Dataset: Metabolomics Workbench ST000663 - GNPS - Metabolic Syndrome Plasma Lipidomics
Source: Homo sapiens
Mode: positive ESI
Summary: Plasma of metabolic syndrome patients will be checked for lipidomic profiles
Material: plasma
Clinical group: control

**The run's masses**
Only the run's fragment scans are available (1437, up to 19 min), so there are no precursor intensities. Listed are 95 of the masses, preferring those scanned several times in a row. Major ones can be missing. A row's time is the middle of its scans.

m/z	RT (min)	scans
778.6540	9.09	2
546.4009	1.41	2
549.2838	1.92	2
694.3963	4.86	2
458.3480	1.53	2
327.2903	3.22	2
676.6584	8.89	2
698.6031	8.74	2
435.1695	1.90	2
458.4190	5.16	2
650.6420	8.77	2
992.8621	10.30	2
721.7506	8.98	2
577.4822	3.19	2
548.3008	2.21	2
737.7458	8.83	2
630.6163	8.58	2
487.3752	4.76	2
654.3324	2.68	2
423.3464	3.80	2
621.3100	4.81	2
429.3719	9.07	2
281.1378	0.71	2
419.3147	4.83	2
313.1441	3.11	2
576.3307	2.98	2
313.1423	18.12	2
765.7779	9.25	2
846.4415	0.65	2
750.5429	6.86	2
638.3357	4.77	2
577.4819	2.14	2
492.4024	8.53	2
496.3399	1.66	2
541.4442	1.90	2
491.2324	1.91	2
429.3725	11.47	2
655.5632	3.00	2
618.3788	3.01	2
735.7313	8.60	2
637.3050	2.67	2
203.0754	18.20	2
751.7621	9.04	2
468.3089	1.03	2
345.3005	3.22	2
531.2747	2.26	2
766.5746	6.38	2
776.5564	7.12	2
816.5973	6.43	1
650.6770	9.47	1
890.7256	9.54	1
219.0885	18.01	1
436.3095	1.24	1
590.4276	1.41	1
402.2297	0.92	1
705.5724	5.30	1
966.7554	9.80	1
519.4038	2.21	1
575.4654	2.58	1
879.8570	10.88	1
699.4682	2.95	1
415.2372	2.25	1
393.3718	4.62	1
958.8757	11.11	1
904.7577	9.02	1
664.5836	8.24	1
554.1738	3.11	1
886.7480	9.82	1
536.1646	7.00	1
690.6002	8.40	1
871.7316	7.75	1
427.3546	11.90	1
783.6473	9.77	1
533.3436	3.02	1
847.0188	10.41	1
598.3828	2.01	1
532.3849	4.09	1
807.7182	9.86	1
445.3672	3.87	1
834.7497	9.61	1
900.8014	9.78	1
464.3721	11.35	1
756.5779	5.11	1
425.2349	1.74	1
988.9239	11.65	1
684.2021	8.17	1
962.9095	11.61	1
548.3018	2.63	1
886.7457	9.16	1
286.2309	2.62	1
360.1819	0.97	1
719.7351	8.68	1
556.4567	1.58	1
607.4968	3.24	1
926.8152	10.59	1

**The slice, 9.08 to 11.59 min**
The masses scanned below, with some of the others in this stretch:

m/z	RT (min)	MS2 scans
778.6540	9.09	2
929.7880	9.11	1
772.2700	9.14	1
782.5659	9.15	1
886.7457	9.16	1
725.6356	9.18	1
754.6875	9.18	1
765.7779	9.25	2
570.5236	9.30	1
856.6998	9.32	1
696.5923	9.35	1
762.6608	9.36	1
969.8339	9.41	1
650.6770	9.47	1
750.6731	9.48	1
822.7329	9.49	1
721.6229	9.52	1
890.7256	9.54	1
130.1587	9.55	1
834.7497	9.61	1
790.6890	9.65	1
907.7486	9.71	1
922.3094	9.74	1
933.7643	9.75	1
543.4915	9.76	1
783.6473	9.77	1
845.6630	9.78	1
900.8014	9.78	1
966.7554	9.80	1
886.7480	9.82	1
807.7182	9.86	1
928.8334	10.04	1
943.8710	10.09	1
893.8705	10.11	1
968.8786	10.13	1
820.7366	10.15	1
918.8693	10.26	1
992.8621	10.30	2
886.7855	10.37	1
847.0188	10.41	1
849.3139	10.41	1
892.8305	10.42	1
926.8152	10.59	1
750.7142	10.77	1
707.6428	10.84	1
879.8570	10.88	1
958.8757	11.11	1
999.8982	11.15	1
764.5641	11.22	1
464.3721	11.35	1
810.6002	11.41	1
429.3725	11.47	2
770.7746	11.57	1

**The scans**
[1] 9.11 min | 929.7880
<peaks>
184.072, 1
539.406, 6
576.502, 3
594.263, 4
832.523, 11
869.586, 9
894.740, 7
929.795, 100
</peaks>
Tentative composition C57H105N2O7+. Another ion of the same compound would help confirm this.

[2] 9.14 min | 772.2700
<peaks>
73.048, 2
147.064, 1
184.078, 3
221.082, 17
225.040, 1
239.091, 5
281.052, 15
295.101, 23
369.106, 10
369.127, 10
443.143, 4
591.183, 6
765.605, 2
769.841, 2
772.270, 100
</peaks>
Reads as siloxane background ion. (p = 0.95)

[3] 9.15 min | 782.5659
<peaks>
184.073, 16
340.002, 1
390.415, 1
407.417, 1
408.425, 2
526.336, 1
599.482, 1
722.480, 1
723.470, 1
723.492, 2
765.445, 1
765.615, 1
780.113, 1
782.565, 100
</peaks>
A weak lead: PC 36:4, C44H80NO8P, [M+H]+. (p = 0.58).
Annotated peaks: 184.073 C5H15NO4P+; 723.492 C41H72O8P+ (C3H9N lost); 782.565 precursor

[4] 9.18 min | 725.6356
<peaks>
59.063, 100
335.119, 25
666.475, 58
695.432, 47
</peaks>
Tentative composition C43H85N2O6+. Another ion of the same compound would help confirm this.

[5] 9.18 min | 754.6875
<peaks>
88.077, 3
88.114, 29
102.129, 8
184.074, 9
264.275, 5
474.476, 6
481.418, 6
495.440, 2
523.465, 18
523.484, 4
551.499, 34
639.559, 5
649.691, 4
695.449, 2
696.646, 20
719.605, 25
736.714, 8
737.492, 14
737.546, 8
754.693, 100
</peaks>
The ion is C46H92NO6+. A better scan would help confirm this.

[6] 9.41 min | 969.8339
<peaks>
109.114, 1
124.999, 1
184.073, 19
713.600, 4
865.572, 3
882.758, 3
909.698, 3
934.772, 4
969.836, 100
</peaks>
A weak lead: SM 52:2;O3, C57H113N2O7P, [M+H]+. (p = 0.59).
Annotated peaks: 184.073 C5H15NO4P+; 969.836 precursor

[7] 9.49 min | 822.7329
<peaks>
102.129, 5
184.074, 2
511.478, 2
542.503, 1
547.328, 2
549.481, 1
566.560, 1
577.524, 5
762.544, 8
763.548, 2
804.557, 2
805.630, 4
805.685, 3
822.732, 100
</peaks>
Tentative composition C52H97NNaO4+. Another ion of the same compound would help confirm this.

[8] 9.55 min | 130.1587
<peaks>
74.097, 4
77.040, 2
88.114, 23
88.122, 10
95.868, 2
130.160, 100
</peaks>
Losses from the precursor: C4H8 to 74.097. By mass alone: 74.097 C4H12N+.

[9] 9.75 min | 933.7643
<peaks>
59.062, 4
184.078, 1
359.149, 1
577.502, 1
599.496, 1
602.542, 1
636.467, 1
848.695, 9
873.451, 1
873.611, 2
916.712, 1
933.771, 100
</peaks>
Tentative composition C59H101N2O6+. Another ion of the same compound would help confirm this. (p = 0.80).
Annotated peaks: 359.149 C20H23O6+; 577.502 C40H65O2+; 636.467 C40H62NO5+; 848.695 C58H90NO3+; 933.771 precursor

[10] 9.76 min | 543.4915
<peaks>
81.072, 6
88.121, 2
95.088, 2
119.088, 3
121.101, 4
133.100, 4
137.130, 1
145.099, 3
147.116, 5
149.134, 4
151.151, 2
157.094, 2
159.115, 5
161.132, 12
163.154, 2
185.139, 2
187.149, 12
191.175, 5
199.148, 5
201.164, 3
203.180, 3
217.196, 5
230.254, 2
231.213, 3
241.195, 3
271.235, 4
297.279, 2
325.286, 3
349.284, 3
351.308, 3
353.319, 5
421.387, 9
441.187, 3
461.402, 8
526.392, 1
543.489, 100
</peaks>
By mass alone: 147.116 C11H15+, 121.101 C9H13+.

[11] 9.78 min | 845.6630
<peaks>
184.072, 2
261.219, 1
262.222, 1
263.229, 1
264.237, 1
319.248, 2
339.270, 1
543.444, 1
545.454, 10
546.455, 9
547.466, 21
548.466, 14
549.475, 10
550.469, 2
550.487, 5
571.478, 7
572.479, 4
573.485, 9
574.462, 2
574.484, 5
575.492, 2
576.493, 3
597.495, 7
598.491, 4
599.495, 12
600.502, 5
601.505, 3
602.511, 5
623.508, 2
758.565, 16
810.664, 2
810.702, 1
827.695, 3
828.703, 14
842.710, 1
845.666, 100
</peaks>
The ion is C53H90NaO6+. Another ion of the same compound would help confirm this.

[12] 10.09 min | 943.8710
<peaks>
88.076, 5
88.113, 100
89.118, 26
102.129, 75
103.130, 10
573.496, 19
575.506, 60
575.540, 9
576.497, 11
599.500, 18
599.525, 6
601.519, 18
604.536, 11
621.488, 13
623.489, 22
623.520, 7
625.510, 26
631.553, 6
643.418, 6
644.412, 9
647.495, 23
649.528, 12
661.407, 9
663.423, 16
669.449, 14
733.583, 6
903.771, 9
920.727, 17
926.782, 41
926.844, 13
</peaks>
Tentative composition C61H115O6+. A better scan would help confirm this.

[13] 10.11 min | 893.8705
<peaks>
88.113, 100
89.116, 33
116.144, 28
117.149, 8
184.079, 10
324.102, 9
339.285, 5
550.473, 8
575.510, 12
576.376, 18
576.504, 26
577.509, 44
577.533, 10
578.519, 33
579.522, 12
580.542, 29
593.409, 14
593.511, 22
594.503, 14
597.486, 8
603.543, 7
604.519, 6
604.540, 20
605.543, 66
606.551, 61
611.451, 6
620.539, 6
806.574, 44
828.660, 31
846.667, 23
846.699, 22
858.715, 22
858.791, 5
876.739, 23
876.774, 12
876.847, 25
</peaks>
Losses from the precursor: NH3 to 876.847. By mass alone: 116.144 C7H18N+.

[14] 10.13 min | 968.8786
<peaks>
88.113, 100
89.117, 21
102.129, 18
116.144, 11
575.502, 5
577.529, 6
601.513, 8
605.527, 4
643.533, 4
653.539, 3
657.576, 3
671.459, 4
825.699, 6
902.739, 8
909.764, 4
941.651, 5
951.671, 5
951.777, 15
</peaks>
By mass alone: 116.144 C7H18N+, 102.129 C6H16N+, 88.113 C5H14N+.

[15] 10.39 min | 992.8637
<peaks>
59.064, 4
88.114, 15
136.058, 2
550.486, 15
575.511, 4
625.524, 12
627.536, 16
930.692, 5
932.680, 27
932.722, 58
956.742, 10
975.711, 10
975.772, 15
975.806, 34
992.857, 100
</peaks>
Tentative composition C64H114NO6+.

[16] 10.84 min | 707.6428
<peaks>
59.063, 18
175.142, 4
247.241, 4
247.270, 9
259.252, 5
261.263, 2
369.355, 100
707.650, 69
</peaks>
Tentative composition C47H83N2O2+. Another ion of the same compound would help confirm this.

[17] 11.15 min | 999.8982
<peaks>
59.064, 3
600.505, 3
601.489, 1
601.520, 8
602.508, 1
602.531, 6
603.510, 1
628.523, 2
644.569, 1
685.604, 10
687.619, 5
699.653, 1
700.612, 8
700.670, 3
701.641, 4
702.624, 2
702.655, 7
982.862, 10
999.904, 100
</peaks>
Tentative composition C63H119N2O6+. Another ion of the same compound would help confirm this. (p = 0.54).
Annotated peaks: 601.520 C39H69O4+; 602.531 C39H70O4+•; 603.510 C37H67N2O4+; 685.604 C44H79NO4+•; 687.619 C44H81NO4+•; 700.612 C44H80N2O4+•; 702.624 C44H82N2O4+•; 702.655 C46H86O4+•; 999.904 precursor

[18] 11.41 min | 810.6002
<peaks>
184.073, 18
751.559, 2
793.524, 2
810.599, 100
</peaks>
Likely formula C46H84NO8P ([M+H]+, ion C46H85NO8P+). (p = 0.90). Likely class: Glycerophospholipids.
Annotated peaks: 184.073 C5H15NO4P+; 751.559 C44H80O7P+ (C2H5NO lost); 810.599 precursor

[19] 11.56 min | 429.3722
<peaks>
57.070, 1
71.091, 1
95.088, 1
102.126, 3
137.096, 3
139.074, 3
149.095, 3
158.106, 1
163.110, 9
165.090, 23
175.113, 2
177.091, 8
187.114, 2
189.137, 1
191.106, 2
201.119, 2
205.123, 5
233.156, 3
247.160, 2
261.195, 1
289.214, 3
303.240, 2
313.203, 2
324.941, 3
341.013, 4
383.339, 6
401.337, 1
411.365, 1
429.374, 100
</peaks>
The ion is C29H49O2+. A better scan would help confirm this.

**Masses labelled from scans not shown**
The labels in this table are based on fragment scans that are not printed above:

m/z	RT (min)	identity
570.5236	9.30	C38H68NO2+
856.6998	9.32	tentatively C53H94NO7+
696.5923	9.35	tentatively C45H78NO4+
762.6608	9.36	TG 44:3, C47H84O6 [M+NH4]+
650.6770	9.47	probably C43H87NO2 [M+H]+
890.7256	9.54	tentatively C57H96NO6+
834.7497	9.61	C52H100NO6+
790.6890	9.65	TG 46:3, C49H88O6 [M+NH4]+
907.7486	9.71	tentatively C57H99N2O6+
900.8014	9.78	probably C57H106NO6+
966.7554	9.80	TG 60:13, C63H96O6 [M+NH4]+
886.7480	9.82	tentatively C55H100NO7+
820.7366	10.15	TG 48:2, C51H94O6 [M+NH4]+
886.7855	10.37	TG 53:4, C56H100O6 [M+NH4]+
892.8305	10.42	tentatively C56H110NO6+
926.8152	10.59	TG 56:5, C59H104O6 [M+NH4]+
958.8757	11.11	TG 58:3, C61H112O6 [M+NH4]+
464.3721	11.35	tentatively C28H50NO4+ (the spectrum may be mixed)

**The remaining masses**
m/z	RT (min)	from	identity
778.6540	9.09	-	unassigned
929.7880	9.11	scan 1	tentatively C57H105N2O7+
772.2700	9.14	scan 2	probably a siloxane background ion
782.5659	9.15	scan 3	tentatively PC 36:4, C44H80NO8P [M+H]+
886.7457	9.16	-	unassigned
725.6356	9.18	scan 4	tentatively C43H85N2O6+
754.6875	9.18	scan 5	probably C46H92NO6+
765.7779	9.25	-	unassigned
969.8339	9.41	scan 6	tentatively SM 52:2;O3, C57H113N2O7P [M+H]+
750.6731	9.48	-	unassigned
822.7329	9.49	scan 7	tentatively C52H97NNaO4+
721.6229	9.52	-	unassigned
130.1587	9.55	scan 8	unassigned
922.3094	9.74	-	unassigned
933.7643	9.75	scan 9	tentatively C59H101N2O6+
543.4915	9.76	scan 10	unassigned
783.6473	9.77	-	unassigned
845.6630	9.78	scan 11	probably C53H90NaO6+
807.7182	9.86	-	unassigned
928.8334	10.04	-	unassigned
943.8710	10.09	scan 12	tentatively C61H115O6+
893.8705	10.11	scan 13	unassigned
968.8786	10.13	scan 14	unassigned
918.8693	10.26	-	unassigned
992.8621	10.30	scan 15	tentatively C64H114NO6+
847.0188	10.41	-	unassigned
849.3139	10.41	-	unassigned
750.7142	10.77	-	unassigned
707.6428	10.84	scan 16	tentatively C47H83N2O2+
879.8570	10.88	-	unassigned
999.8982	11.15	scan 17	tentatively C63H119N2O6+
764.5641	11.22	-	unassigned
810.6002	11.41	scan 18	probably C46H84NO8P [M+H]+
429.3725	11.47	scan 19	probably C29H49O2+
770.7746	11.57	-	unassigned